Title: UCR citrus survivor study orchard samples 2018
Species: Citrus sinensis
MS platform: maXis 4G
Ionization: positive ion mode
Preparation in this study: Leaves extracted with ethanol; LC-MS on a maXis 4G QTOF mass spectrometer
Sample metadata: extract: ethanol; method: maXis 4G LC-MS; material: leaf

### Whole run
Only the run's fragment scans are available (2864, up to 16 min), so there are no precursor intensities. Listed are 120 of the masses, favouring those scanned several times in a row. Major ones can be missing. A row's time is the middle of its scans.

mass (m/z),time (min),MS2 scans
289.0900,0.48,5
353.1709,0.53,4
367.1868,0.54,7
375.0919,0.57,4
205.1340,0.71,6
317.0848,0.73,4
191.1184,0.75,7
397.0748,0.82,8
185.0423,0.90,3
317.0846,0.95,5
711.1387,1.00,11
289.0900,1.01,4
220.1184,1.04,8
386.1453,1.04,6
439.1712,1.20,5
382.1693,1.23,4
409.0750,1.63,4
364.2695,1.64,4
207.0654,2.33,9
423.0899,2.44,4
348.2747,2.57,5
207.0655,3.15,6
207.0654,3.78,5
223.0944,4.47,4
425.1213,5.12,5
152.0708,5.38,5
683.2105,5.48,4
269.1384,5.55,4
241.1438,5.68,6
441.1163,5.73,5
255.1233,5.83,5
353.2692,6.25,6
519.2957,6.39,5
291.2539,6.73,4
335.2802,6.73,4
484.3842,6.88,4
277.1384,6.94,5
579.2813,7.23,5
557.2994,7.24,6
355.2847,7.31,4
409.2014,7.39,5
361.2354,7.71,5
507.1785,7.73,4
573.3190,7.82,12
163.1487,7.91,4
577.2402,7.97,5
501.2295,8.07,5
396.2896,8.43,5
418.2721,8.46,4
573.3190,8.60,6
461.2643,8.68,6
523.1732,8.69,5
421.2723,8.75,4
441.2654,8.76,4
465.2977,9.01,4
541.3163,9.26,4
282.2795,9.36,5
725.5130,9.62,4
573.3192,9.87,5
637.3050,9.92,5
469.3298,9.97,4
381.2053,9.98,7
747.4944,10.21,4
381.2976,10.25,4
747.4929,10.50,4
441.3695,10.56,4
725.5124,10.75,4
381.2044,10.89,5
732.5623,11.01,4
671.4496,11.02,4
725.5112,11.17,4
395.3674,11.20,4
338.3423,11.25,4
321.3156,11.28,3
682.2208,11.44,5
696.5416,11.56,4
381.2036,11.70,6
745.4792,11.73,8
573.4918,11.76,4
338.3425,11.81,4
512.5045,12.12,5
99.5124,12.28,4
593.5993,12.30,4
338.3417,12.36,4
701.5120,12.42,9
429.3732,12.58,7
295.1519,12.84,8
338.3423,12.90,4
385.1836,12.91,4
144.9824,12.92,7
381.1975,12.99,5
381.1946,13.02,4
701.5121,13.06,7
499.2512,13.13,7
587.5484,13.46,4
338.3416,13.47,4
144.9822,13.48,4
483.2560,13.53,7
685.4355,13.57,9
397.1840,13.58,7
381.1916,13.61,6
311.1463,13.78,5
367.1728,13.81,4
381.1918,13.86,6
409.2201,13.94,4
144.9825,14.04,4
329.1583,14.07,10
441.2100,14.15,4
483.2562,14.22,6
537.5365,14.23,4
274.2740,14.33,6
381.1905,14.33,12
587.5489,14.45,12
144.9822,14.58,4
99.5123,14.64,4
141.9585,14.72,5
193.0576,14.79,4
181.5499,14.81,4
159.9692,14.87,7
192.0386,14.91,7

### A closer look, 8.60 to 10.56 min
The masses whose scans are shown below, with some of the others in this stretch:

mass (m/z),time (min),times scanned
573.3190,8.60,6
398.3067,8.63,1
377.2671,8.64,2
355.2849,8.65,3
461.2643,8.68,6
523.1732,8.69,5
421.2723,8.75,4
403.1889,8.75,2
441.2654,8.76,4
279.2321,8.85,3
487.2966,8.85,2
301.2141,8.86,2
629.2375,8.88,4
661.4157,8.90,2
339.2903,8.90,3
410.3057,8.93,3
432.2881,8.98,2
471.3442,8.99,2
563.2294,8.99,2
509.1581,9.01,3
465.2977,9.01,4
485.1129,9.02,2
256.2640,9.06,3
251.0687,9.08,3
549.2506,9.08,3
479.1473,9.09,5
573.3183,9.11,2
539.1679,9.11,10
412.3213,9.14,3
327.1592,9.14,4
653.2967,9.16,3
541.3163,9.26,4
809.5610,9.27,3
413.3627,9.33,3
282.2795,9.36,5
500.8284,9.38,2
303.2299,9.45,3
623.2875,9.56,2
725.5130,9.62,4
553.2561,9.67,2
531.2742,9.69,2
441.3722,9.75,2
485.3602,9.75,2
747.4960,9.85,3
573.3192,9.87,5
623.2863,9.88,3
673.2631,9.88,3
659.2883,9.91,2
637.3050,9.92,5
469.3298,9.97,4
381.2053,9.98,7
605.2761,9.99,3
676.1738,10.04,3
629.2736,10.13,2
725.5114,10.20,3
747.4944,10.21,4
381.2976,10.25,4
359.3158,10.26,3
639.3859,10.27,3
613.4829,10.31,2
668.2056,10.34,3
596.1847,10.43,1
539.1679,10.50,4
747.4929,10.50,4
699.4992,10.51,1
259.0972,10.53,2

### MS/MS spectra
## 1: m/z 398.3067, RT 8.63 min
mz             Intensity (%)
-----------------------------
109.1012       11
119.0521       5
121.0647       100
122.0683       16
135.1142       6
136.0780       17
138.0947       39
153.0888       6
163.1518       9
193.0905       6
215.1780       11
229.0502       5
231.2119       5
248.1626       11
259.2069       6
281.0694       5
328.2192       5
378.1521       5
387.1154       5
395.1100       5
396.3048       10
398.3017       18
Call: The ion is C26H40NO2+.
Assigned peaks:
  109.1012 C8H13+
  121.0647 C8H9O+
  231.2119 C17H27+
  259.2069 C18H27O+
  398.3017 C26H40NO2+ precursor

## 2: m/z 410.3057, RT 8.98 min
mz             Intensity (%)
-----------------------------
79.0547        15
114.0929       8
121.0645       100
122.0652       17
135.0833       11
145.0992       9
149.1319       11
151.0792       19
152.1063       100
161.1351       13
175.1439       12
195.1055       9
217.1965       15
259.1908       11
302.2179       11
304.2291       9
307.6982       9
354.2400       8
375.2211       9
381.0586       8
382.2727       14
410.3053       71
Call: Ion C27H40NO2+, likely [M+H]+ of C27H39NO2; structure open.
Assigned peaks:
  79.0547 C6H7+
  121.0645 C8H9O+
  149.1319 C11H17+
  152.1063 C9H14NO+
  382.2727 C25H36NO2+ loss of C2H4
  410.3053 C27H40NO2+ precursor

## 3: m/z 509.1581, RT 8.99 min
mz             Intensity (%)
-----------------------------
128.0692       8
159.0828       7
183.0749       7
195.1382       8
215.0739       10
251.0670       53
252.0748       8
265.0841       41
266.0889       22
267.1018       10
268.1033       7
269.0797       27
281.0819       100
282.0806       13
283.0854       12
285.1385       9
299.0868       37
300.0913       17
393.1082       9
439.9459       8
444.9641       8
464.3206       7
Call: Ion C29H26NaO7+, likely [M+Na]+ of C29H26O7; structure open. This scan alone may not settle the call.
Assigned peaks:
  251.0670 C14H12NaO3+
  265.0841 C15H14NaO3+
  267.1018 C17H15O3+
  281.0819 C17H13O4+
  393.1082 C24H18NaO4+

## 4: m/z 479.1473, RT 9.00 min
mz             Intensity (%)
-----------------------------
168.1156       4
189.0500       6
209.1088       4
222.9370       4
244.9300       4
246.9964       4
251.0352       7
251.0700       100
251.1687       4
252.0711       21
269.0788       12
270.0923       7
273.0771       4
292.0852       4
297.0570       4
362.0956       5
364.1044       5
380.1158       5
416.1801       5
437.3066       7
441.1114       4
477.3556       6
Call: Ion formula probably C25H23N2O8+. This scan alone may not settle the call.
Assigned peaks:
  189.0500 C6H9N2O5+
  251.0700 C16H11O3+
  270.0923 C19H12NO+
  273.0771 C15H13O5+
  364.1044 C17H18NO8+

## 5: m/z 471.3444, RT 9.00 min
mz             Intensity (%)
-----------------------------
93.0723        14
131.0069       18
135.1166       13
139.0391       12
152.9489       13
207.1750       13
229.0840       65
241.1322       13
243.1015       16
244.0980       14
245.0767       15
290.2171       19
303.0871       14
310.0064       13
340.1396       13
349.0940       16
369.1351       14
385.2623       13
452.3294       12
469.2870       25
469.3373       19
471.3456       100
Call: Ion formula probably C30H47O4+. This scan alone may not settle the call. Some main peaks are unassigned, so the spectrum may be mixed.

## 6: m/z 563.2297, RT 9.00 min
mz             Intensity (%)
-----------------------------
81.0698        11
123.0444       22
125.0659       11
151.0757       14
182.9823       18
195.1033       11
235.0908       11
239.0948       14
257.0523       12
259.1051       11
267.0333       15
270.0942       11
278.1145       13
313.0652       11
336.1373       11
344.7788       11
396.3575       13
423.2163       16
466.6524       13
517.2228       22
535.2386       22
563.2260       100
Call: Ion formula probably C33H31N4O5+. This scan alone may not settle the call.

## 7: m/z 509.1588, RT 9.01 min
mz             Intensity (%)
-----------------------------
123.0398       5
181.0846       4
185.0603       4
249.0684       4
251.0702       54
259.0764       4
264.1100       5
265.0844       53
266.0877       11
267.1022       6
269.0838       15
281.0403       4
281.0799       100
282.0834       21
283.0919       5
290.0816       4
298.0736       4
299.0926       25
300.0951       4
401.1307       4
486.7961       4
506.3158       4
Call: Reads as metal adduct ion.

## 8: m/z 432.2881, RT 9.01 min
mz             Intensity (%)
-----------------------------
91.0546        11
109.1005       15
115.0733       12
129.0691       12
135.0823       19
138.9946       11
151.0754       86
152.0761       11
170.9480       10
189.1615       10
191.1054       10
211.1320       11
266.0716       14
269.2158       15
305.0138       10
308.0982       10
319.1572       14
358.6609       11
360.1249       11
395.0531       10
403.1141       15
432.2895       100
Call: Elutes with scan 2, and the two masses fit one molecule, C27H39NO2, as [M+H]+ there and [M+Na]+ here. The ion is then C27H39NNaO2+.

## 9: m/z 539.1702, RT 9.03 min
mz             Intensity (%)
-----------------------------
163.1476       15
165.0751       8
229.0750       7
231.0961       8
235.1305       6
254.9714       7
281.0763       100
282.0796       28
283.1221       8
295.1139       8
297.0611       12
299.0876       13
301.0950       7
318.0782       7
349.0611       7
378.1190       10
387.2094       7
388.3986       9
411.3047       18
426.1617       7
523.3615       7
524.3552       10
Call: The ion is C30H28NaO8+. This scan alone may not settle the call.

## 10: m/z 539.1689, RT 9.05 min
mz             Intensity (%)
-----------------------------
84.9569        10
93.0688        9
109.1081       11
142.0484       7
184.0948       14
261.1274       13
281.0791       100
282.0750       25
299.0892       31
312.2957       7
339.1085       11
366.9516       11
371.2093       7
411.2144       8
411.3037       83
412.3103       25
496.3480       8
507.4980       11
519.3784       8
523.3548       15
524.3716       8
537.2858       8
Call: The ion is C30H28NaO8+. This scan alone may not settle the call.

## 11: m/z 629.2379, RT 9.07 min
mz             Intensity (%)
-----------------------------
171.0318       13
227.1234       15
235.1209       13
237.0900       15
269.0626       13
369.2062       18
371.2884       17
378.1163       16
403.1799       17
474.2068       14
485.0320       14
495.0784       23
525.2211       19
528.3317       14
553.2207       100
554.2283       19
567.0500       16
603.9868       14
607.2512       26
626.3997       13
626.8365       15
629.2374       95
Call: Ion formula probably C35H34N4NaO6+. This scan alone may not settle the call.
Assigned peaks:
  227.1234 C7H19N2O6+
  235.1209 C14H16N2Na+
  237.0900 C14H11N3O+•
  269.0626 C8H12N3NaO6+•
  474.2068 C32H28NO3+
  553.2207 C33H30N4NaO3+ loss of C2H4O3
  629.2374 C35H34N4NaO6+ precursor

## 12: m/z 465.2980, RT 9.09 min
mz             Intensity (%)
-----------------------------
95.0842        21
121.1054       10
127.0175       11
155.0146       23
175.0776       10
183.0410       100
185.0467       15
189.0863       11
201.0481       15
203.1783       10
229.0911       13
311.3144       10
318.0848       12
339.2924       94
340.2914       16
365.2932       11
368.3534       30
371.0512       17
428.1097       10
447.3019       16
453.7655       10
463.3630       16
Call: Ion formula probably C23H46O7P+.

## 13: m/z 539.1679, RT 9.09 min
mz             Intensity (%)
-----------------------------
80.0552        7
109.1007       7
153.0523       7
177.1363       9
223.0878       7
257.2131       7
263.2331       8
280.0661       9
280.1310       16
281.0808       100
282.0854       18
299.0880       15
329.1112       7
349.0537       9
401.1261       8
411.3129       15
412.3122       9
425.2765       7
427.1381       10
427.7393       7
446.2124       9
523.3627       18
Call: Ion formula probably C30H28NaO8+.
Assigned peaks:
  109.1007 C8H13+
  153.0523 C6H10NaO3+
  280.1310 C15H20O5+•
  281.0808 C17H13O4+
  299.0880 C15H16NaO5+

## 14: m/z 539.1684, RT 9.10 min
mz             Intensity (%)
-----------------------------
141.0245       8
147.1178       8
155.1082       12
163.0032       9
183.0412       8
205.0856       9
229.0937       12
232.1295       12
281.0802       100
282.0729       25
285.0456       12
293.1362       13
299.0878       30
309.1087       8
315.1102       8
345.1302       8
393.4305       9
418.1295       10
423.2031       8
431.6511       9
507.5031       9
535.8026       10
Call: The ion is C30H28NaO8+. This scan alone may not settle the call.
Assigned peaks:
  147.1178 C11H15+
  183.0412 C10H8NaO2+
  205.0856 C12H13O3+
  281.0802 C17H13O4+
  282.0729 C13H14O7+•
  299.0878 C15H16NaO5+
  309.1087 C17H18NaO4+

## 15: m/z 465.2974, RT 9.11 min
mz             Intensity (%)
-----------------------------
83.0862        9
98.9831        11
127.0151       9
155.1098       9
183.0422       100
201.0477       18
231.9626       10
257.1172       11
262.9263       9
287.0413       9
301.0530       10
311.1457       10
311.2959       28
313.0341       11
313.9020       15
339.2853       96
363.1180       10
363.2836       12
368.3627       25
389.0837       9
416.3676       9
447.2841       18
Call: Ion formula probably C23H46O7P+.

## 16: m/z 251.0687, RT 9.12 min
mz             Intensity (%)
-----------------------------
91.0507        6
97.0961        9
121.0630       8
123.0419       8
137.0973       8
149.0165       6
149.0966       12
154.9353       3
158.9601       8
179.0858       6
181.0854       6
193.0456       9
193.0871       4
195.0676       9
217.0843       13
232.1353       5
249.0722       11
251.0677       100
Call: Ion formula probably C14H12NaO3+. This scan alone may not settle the call.

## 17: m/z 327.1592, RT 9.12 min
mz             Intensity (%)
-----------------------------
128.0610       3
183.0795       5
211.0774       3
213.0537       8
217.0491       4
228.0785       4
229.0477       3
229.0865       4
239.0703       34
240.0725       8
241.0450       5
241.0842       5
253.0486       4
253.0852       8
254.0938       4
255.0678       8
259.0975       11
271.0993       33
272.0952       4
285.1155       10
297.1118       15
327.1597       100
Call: The ion is C20H23O4+. This scan alone may not settle the call.

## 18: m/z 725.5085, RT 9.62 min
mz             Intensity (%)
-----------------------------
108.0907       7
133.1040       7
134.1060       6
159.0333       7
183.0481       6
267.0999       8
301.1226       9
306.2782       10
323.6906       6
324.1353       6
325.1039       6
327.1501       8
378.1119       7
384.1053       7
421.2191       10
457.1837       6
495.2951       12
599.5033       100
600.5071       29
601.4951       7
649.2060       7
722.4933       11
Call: Likely 1-palmitoyl-2-oleoyl-glycero-3-phosphoethanol, CCCCCCCCC=CCCCCCCCC(=O)OC(COC(=O)CCCCCCCCCCCCCCC)COP(=O)(O)OCC or a close isomer (C39H75O8P, [M+Na]+).
Candidates for C39H75O8P [M+Na]+, with the chance of each:
  1-palmitoyl-2-oleoyl-glycero-3-phosphoethanol, CCCCCCCCC=CCCCCCCCC(=O)OC(COC(=O)CCCCCCCCCCCCCCC)COP(=O)(O)OCC 0.43
  something else 0.57
Assigned peaks:
  599.5033 C37H68NaO4+

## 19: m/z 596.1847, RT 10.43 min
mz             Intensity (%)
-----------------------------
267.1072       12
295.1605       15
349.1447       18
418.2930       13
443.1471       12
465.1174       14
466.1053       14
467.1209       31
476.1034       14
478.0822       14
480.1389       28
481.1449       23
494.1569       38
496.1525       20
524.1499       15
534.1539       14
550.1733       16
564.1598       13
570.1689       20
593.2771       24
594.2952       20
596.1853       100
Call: Mass differences fit CH4O to 564.1598. No formula scored well. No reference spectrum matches.

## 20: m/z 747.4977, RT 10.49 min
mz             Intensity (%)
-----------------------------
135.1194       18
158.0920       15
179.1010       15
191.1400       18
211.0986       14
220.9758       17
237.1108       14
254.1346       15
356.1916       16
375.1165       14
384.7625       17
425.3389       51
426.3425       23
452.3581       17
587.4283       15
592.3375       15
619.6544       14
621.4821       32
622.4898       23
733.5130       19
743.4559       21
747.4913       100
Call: Ion formula probably C41H73NaO8P+. This ion alone may not settle the call.

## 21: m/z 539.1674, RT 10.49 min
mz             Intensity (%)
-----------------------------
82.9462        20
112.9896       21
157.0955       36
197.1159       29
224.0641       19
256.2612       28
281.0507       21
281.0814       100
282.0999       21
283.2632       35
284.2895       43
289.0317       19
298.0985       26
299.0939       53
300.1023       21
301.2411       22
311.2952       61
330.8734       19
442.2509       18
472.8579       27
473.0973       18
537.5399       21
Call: The ion is C30H28NaO8+. This scan alone may not settle the call. Some main peaks are unassigned, so the spectrum may be mixed.

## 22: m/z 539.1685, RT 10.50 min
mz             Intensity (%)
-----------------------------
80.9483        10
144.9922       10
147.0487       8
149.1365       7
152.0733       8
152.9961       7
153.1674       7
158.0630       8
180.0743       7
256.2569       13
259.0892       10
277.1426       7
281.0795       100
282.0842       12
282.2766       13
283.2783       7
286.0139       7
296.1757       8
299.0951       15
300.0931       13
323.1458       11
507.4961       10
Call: Ion formula probably C30H28NaO8+.
Assigned peaks:
  277.1426 C16H21O4+
  281.0795 C15H14NaO4+

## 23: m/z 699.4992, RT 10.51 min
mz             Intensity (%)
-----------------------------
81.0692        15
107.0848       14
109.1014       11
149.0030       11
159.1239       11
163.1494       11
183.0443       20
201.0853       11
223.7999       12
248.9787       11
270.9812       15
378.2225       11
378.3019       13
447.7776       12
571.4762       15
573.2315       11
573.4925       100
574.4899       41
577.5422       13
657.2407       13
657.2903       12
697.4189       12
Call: Ion formula probably C39H72O8P+. This scan alone may not settle the call.

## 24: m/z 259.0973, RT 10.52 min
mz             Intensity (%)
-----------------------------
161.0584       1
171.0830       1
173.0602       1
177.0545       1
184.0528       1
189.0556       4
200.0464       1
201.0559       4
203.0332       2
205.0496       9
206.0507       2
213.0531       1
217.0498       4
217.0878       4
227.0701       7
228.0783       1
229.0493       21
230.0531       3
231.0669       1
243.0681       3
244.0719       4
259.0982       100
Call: Ion C15H15O4+, likely [M+H]+ of C15H14O4; structure open. Likely class: Coumarins and derivatives.
Candidates for C15H14O4 [M+H]+, with the chance of each:
  Xanthoxyletin, COc1c2c(cc3oc(=O)ccc13)OC(C)(C)C=C2 0.24
  5-Methoxyseselin, COc1cc2c(c3oc(=O)ccc13)C=CC(C)(C)O2 0.07
  something else 0.69
Assigned peaks:
  173.0602 C11H9O2+ loss of C4H6O2
  177.0545 C10H9O3+ loss of C5H6O
  189.0556 C11H9O3+ loss of C4H6O
  203.0332 C11H7O4+ loss of C4H8
  205.0496 C11H9O4+ loss of C4H6
  217.0498 C12H9O4+ loss of C3H6
  227.0701 C14H11O3+ loss of CH4O
  229.0493 C13H9O4+ loss of C2H6
  259.0982 C15H15O4+ precursor

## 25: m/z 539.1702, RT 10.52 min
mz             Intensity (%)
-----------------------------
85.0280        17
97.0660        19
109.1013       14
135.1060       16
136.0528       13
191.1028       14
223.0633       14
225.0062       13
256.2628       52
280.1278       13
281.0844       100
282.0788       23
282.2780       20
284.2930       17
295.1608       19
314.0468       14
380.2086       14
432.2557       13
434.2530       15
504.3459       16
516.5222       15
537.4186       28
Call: Ion formula probably C30H28NaO8+. This scan alone may not settle the call. Some main peaks are unassigned, so the spectrum may be mixed.

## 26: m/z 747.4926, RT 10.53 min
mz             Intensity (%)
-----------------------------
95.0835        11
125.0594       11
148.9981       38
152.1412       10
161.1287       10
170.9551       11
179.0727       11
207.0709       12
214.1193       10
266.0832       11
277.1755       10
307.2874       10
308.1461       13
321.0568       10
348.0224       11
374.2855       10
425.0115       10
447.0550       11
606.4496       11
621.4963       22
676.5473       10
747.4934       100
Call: The ion is C41H73NaO8P+. This ion alone may not settle the call.

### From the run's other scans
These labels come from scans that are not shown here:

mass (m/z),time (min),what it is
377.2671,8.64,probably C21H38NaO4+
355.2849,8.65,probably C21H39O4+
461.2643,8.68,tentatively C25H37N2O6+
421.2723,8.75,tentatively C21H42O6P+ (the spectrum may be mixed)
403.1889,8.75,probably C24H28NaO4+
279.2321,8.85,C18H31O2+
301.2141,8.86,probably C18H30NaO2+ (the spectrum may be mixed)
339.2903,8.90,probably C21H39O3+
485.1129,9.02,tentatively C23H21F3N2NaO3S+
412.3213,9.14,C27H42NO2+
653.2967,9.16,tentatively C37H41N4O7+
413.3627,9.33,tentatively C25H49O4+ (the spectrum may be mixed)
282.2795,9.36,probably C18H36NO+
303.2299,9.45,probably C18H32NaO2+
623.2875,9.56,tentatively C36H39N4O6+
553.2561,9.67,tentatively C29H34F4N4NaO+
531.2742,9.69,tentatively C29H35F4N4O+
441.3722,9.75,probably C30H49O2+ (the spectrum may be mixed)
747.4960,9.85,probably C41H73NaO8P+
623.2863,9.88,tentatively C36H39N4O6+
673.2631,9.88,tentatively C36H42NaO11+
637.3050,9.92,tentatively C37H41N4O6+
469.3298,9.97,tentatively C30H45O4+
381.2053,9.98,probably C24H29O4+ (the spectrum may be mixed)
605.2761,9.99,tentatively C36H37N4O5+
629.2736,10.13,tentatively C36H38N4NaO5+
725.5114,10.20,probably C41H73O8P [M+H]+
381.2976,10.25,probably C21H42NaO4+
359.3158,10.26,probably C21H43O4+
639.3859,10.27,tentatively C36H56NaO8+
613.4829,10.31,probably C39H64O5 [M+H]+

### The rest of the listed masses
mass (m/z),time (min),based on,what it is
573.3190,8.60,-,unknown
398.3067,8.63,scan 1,C26H40NO2+
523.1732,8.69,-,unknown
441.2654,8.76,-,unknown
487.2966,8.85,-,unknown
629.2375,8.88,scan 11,tentatively C35H34N4NaO6+
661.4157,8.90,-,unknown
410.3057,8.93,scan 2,probably C27H39NO2 [M+H]+
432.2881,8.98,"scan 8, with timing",probably [M+Na]+ of the molecule that gives 410.3057 (C27H39NO2)
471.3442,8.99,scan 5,tentatively C30H47O4+ (the spectrum may be mixed)
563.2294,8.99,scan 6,tentatively C33H31N4O5+
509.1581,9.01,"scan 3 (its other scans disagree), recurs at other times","probably C29H26O7 [M+Na]+ (perhaps background, or a peak's tail)"
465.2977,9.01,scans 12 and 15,tentatively C23H46O7P+
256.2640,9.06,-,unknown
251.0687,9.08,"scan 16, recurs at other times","tentatively C14H12NaO3+ (perhaps background, or a peak's tail)"
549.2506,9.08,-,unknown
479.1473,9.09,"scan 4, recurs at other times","tentatively C25H23N2O8+ (perhaps background, or a peak's tail)"
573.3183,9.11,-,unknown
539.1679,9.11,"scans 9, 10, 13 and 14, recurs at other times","probably C30H28NaO8+ (perhaps background, or a peak's tail)"
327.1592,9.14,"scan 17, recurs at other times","probably C20H23O4+ (perhaps background, or a peak's tail)"
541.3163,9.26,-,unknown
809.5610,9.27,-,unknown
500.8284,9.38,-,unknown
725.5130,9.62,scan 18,"likely 1-palmitoyl-2-oleoyl-glycero-3-phosphoethanol or an isomer, C39H75O8P [M+Na]+"
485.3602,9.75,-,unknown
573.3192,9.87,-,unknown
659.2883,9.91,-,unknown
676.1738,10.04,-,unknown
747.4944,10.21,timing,probably [M+Na]+ of the molecule that gives 725.5114 (C41H73O8P)
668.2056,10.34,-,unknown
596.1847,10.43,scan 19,unknown
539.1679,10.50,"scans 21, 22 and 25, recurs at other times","probably C30H28NaO8+ (the spectrum may be mixed) (perhaps background, or a peak's tail)"
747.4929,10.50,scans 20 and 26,tentatively C41H73NaO8P+
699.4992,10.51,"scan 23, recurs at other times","tentatively C39H72O8P+ (perhaps background, or a peak's tail)"
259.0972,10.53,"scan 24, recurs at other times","probably C15H14O4 [M+H]+ (perhaps background, or a peak's tail)"

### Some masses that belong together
- At 8.93 min, 2 masses probably come from one molecule, C27H39NO2: 410.3057 [M+H]+ and 432.2881 [M+Na]+.
- At 10.20 min, 2 masses probably come from one molecule, C41H73O8P: 725.5114 [M+H]+ and 747.4944 [M+Na]+.